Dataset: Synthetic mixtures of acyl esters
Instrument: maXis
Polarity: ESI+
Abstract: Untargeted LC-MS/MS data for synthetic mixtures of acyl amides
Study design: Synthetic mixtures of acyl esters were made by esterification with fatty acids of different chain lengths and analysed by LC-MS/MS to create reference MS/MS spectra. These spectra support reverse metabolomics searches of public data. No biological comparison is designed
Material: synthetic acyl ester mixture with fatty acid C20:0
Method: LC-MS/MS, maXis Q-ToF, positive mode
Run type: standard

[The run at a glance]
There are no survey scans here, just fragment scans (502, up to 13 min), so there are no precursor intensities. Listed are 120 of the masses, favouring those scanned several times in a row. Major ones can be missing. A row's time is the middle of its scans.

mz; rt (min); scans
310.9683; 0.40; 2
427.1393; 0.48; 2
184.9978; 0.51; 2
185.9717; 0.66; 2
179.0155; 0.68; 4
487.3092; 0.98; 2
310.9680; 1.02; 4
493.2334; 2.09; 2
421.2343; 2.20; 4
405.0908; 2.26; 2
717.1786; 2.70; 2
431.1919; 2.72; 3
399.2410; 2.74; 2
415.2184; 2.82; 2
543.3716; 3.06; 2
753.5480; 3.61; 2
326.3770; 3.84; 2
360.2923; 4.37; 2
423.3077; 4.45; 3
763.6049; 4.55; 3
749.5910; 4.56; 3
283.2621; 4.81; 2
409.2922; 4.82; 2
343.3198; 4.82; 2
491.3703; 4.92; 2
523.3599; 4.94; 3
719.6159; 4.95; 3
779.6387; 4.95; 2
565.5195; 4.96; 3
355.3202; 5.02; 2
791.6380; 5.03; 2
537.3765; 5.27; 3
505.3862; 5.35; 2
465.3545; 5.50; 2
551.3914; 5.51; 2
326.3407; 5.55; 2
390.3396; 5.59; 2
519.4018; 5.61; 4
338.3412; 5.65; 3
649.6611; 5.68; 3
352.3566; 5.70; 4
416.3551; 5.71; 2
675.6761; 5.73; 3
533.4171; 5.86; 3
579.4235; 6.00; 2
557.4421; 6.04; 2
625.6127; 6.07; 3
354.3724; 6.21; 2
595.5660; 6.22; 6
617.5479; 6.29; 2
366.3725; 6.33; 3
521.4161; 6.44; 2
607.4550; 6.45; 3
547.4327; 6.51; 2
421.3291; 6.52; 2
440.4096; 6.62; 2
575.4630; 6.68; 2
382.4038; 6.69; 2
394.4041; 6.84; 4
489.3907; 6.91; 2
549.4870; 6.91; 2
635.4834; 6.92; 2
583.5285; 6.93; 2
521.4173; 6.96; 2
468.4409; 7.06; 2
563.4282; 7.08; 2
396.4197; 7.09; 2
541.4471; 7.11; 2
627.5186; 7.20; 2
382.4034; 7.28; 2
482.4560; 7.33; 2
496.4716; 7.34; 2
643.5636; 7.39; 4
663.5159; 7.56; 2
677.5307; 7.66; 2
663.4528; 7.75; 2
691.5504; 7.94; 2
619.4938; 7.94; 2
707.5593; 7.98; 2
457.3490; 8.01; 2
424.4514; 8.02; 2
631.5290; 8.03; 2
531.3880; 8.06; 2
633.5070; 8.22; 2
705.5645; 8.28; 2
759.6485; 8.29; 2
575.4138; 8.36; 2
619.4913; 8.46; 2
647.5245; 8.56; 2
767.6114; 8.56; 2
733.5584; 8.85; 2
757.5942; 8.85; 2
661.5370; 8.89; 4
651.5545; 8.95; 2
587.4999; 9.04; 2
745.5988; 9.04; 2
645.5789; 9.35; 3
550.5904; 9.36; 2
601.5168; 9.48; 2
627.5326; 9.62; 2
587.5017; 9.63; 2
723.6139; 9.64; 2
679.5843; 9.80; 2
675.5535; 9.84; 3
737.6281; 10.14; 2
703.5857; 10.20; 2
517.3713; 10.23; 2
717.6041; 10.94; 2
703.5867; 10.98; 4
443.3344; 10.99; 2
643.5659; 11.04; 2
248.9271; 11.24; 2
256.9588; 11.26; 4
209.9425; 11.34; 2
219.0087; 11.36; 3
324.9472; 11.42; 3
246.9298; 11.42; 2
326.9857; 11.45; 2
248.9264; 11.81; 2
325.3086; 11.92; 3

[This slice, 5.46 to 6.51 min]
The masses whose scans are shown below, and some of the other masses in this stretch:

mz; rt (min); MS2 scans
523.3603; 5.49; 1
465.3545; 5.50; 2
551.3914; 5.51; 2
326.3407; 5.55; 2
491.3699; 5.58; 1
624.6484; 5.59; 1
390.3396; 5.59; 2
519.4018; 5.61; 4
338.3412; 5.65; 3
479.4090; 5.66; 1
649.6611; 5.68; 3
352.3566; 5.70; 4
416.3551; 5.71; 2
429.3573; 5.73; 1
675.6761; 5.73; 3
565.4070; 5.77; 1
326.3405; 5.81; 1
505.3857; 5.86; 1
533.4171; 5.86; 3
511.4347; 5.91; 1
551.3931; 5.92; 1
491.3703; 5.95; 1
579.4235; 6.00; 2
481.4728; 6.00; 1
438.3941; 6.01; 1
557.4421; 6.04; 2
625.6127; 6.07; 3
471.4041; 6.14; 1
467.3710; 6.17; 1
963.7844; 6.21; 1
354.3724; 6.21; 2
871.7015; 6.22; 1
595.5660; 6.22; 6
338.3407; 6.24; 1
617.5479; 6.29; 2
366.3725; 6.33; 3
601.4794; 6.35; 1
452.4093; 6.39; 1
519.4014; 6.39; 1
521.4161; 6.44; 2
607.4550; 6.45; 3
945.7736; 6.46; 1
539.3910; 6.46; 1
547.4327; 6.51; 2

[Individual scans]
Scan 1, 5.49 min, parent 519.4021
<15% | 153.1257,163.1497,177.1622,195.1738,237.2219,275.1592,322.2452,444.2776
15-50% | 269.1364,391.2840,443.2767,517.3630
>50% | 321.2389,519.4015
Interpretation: Ion formula probably C32H55O5+. This scan alone may not settle the call.

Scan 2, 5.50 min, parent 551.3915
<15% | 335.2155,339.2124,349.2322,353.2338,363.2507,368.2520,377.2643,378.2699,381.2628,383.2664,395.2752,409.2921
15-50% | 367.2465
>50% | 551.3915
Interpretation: Ion formula probably C30H56NaO7+. Estimated probability 0.61.
Peak formulas, by exact mass:
- 551.3915 precursor
- 395.2752 C21H40NaO5+ (loss of C9H16O2)
- 381.2628 C22H37O5+
- 377.2643 C21H38NaO4+ (loss of C9H18O3)
- 363.2507 C20H36NaO4+ (loss of C10H20O3)
- 339.2124 C17H32NaO5+

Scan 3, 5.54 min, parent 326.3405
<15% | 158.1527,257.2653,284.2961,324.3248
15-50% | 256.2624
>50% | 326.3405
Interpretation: Ion formula probably C21H44NO+. This scan alone may not settle the call. Estimated probability 0.67.
Peak formulas, by exact mass:
- 326.3405 precursor
- 256.2624 C16H34NO+ (loss of C5H10)
- 158.1527 C9H20NO+ (loss of C12H24)

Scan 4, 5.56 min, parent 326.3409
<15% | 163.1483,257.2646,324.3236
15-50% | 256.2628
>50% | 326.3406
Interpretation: Ion C21H44NO+, likely [M+H]+ of C21H43NO; structure open. Estimated probability 0.99.
Peak formulas, by exact mass:
- 326.3406 precursor
- 256.2628 C16H34NO+ (loss of C5H10)
- 163.1483 C12H19+

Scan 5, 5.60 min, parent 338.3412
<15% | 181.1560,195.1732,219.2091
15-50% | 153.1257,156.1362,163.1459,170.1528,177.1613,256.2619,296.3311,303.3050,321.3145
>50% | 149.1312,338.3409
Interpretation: Composition C22H44NO+; not identified further. This scan alone may not settle the call.

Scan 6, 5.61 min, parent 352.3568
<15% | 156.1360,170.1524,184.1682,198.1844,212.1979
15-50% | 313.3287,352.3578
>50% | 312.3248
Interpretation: Ion formula probably C23H46NO+. This scan alone may not settle the call. Estimated probability 0.75.
Peak formulas, by exact mass:
- 352.3578 precursor
- 312.3248 C20H42NO+ (loss of C3H4)
- 198.1844 C12H24NO+ (loss of C11H22)

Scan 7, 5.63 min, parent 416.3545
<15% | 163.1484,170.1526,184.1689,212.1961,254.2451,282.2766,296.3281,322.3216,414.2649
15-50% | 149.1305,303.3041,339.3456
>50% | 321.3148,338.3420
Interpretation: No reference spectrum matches. Candidate ion formulas, none certain: C27H46NO2+ 0.48. Small ions: 163.1484 C12H19+.

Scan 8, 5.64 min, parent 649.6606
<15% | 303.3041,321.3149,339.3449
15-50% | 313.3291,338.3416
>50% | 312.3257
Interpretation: Ion formula probably C42H85N2O2+. Estimated probability 0.62.
Peak formulas, by exact mass:
- 338.3416 C22H44NO+
- 321.3149 C22H41O+
- 312.3257 C20H42NO+

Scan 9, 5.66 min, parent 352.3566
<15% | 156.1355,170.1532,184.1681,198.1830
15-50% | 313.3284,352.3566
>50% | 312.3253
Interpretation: Ion formula probably C23H46NO+. This scan alone may not settle the call. Estimated probability 0.75.
Peak formulas, by exact mass:
- 352.3566 precursor
- 312.3253 C20H42NO+ (loss of C3H4)
- 170.1532 C10H20NO+ (loss of C13H26)

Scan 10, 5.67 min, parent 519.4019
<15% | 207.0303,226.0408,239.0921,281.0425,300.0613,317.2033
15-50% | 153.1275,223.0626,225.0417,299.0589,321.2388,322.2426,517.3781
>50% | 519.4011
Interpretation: Ion formula probably C32H55O5+. This scan alone may not settle the call. Much of the strong signal is not assigned to this ion.

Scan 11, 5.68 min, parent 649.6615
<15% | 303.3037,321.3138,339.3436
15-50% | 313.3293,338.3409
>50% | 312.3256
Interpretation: Ion formula probably C42H85N2O2+. Estimated probability 0.71.
Peak formulas, by exact mass:
- 338.3409 C22H44NO+
- 321.3138 C22H41O+
- 312.3256 C20H42NO+
- 303.3037 C22H39+

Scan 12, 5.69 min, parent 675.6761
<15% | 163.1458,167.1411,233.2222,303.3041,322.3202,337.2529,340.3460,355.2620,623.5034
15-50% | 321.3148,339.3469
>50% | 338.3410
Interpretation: Composition C44H87N2O2+; not identified further. Estimated probability 1.00. Class: Fatty Acyls.
Peak formulas, by exact mass:
- 338.3410 C22H44NO+
- 321.3148 C22H41O+
- 303.3041 C22H39+

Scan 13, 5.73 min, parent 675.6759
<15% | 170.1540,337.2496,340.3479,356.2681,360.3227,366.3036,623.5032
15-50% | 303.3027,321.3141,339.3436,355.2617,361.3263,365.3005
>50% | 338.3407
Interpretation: Likely the lipid FA 22:1 amide (C22H43NO, [2M+H]+). This ion alone may not settle the call. Estimated probability 0.79.
Peak formulas, by exact mass:
- 338.3407 C22H44NO+
- 321.3141 C22H41O+
- 303.3027 C22H39+
- 170.1540 C10H20NO+

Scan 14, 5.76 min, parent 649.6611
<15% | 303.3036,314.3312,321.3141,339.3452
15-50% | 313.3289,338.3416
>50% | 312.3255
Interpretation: Ion formula probably C42H85N2O2+. Estimated probability 0.71. Class: Fatty Acyls.
Peak formulas, by exact mass:
- 338.3416 C22H44NO+
- 321.3141 C22H41O+
- 312.3255 C20H42NO+
- 303.3036 C22H39+

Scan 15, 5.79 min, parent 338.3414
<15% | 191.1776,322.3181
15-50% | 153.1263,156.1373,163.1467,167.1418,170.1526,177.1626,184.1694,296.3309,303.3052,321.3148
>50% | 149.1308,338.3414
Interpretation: Elutes with scan 13, and the two masses fit one molecule, C22H43NO, as [2M+H]+ there and [M+H]+ here. The ion is then C22H44NO+.
Peak formulas, by exact mass:
- 338.3414 precursor
- 321.3148 C22H41O+ (loss of NH3)
- 303.3052 C22H39+ (loss of H2O + NH3)
- 296.3309 C20H42N+ (loss of C2H2O)
- 184.1694 C11H22NO+ (loss of C11H22)
- 177.1626 C13H21+
- 167.1418 C11H19O+ (loss of C11H25N)
- 156.1373 C9H18NO+ (loss of C13H26)
- 153.1263 C10H17O+ (loss of C12H27N)

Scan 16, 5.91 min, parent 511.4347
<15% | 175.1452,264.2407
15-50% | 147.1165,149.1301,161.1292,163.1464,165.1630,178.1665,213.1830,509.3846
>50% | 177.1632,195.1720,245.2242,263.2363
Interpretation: Ion formula probably C31H59O5+.

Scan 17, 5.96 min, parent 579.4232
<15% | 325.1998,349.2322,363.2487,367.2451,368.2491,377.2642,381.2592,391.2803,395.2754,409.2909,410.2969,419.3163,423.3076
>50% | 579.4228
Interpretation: Ion formula probably C32H60NaO7+. This ion alone may not settle the call. Estimated probability 0.67.
Peak formulas, by exact mass:
- 579.4228 precursor
- 423.3076 C23H44NaO5+ (loss of C9H16O2)
- 409.2909 C22H42NaO5+ (loss of C10H18O2)
- 395.2754 C21H40NaO5+ (loss of C11H20O2)
- 391.2803 C22H40NaO4+ (loss of C10H20O3)
- 381.2592 C20H38NaO5+ (loss of C12H22O2)
- 377.2642 C21H38NaO4+
- 367.2451 C19H36NaO5+
- 363.2487 C20H36NaO4+
- 325.1998 C18H29O5+

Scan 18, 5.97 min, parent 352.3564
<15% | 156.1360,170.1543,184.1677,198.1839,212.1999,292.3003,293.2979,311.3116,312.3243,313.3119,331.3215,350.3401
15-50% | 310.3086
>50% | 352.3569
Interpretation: Tentatively amylamine-C18:1, CCCCCCCCC=CCCCCCCCC(=O)NCCCCC or a related isomer (C23H45NO, [M+H]+). Estimated probability 0.53.
Peak formulas, by exact mass:
- 352.3569 precursor
- 312.3243 C20H42NO+ (loss of C3H4)
- 310.3086 C20H40NO+ (loss of C3H6)
- 292.3003 C20H38N+ (loss of C3H8O)
- 212.1999 C13H26NO+ (loss of C10H20)
- 198.1839 C12H24NO+ (loss of C11H22)
- 170.1543 C10H20NO+ (loss of C13H26)

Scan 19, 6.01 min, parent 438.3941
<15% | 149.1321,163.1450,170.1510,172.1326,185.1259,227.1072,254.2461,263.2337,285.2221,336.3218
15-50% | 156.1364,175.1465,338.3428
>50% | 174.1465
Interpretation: Composition C27H52NO3+; not identified further. Much of the strong signal is not assigned to this ion.

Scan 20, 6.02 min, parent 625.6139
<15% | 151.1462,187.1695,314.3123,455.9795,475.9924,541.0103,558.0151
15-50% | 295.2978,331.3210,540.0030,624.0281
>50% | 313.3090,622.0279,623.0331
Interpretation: Composition C40H81O4+; not identified further. Much of the strong signal is not assigned to this ion.

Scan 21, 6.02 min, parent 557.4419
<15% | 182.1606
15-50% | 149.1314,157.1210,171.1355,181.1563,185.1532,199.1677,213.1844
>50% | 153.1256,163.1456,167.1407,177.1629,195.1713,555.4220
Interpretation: Ion formula probably C32H61O7+. Much of the strong signal is not assigned to this ion.

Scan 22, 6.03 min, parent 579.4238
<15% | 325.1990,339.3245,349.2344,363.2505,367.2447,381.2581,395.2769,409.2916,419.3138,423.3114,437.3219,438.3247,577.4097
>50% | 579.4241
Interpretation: Ion formula probably C32H60NaO7+. This ion alone may not settle the call. Estimated probability 0.70.
Peak formulas, by exact mass:
- 579.4241 precursor
- 437.3219 C24H46NaO5+ (loss of C8H14O2)
- 423.3114 C25H43O5+
- 419.3138 C24H44NaO4+ (loss of C8H16O3)
- 409.2916 C22H42NaO5+ (loss of C10H18O2)
- 367.2447 C19H36NaO5+
- 363.2505 C20H36NaO4+
- 349.2344 C19H34NaO4+
- 339.3245 C22H43O2+

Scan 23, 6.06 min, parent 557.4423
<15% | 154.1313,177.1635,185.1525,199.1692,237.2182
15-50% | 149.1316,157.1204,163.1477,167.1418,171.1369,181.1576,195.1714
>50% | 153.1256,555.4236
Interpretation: Ion C32H61O7+, likely [M+H]+ of C32H60O7; structure open.

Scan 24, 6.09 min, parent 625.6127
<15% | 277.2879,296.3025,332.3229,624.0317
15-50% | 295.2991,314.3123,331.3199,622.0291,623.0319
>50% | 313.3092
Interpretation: Composition C40H81O4+; not identified further. Estimated probability 0.94.
Peak formulas, by exact mass:
- 331.3199 C20H43O3+
- 313.3092 C20H41O2+
- 295.2991 C20H39O+
- 277.2879 C20H37+

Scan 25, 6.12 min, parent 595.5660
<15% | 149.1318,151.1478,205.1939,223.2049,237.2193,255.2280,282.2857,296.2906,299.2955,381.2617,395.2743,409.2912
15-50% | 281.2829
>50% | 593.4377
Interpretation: Ion formula probably C38H75O4+. Much of the strong signal is not assigned to this ion.

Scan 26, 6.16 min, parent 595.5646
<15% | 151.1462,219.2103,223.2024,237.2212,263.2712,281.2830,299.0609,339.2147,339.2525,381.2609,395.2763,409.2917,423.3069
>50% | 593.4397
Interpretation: Ion formula probably C38H75O4+. Much of the strong signal is not assigned to this ion.

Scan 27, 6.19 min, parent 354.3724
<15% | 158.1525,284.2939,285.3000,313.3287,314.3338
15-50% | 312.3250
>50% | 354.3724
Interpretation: Ion C23H48NO+, likely [M+H]+ of C23H47NO; structure open. Estimated probability 0.92.
Possible structures for C23H47NO [M+H]+ (probability):
- 0.12 N,N-dimethylhenicosanamide, CCCCCCCCCCCCCCCCCCCCC(=O)N(C)C
- 0.04 N-propan-2-ylicosanamide, CCCCCCCCCCCCCCCCCCCC(=O)NC(C)C
- 0.84 none of these
Peak formulas, by exact mass:
- 354.3724 precursor
- 312.3250 C20H42NO+ (loss of C3H6)
- 284.2939 C18H38NO+ (loss of C5H10)

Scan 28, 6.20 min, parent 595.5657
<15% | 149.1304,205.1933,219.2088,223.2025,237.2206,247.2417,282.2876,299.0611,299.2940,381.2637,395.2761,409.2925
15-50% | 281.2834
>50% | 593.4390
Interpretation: Ion formula probably C38H75O4+.

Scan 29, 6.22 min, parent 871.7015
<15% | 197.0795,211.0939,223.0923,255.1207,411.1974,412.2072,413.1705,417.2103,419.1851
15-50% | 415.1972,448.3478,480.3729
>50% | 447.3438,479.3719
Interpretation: Ion formula probably C52H96NaO8+. This ion alone may not settle the call. Estimated probability 0.58.
Peak formulas, by exact mass:
- 447.3438 C26H48NaO4+
- 411.1974 C19H32NaO8+
- 255.1207 C11H20NaO5+
- 211.0939 C9H16NaO4+
- 197.0795 C10H13O4+

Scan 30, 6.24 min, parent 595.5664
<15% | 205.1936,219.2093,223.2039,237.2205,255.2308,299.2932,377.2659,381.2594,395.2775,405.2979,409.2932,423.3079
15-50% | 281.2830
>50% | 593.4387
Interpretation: Ion formula probably C38H75O4+. Much of the strong signal is not assigned to this ion.

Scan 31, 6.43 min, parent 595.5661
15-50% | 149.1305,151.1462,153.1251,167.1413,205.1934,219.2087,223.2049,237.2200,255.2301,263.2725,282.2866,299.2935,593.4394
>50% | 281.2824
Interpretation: Composition C38H75O4+; not identified further. Estimated probability 1.00.
Peak formulas, by exact mass:
- 299.2935 C19H39O2+
- 281.2824 C19H37O+
- 263.2725 C19H35+
- 255.2301 C16H31O2+
- 237.2200 C16H29O+
- 223.2049 C15H27O+

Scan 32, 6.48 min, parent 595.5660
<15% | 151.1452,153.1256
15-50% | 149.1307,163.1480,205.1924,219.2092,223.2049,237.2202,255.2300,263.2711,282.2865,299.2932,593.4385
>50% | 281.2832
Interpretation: Composition C38H75O4+; not identified further. This scan alone may not settle the call.

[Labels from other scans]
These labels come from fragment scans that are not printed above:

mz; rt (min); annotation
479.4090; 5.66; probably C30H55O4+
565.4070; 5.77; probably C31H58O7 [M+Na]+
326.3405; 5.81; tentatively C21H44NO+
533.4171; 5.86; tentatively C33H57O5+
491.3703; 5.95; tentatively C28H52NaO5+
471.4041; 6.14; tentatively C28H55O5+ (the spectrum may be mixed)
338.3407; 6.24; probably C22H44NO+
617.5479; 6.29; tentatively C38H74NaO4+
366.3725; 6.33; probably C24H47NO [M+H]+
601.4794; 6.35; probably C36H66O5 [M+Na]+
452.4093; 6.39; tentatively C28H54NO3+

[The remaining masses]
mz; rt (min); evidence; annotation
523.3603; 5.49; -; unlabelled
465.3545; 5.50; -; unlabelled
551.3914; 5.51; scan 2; tentatively C30H56NaO7+
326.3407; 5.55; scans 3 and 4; probably C21H43NO [M+H]+
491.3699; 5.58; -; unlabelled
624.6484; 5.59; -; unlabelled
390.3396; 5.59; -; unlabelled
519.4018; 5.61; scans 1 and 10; tentatively C32H55O5+
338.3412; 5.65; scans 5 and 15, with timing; probably [M+H]+ of the molecule that gives 675.6761 (likely FA 22:1 amide), usually a lab contaminant
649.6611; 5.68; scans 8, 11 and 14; tentatively C42H85N2O2+
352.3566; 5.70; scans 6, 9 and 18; tentatively amylamine-C18:1 or an isomer, C23H45NO [M+H]+, usually a lab contaminant
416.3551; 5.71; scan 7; unlabelled
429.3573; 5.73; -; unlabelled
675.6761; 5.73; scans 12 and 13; likely FA 22:1 amide, C22H43NO [2M+H]+, usually a lab contaminant
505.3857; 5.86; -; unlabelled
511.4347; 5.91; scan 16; tentatively C31H59O5+
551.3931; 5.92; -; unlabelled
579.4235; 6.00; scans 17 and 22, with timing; probably [M+Na]+ of the molecule that gives 557.4421 (C32H60O7)
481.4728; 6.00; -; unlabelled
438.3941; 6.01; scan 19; probably C27H52NO3+ (the spectrum may be mixed)
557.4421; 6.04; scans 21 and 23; probably C32H60O7 [M+H]+
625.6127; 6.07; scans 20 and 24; probably C40H81O4+ (the spectrum may be mixed)
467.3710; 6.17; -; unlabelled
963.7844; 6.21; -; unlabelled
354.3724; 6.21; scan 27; probably C23H47NO [M+H]+
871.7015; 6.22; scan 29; tentatively C52H96NaO8+
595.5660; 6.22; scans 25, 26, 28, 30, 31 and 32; tentatively C38H75O4+ (the spectrum may be mixed)
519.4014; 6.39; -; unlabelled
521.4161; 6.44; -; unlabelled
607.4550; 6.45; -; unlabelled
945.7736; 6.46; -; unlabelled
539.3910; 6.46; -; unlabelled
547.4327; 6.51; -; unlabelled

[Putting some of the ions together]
- At 5.73 min, 2 masses probably come from one molecule, likely FA 22:1 amide (C22H43NO), usually a lab contaminant: 675.6761 [2M+H]+ and 338.3412 [M+H]+.
- At 6.04 min, 2 masses probably come from one molecule, C32H60O7: 557.4421 [M+H]+ and 579.4235 [M+Na]+.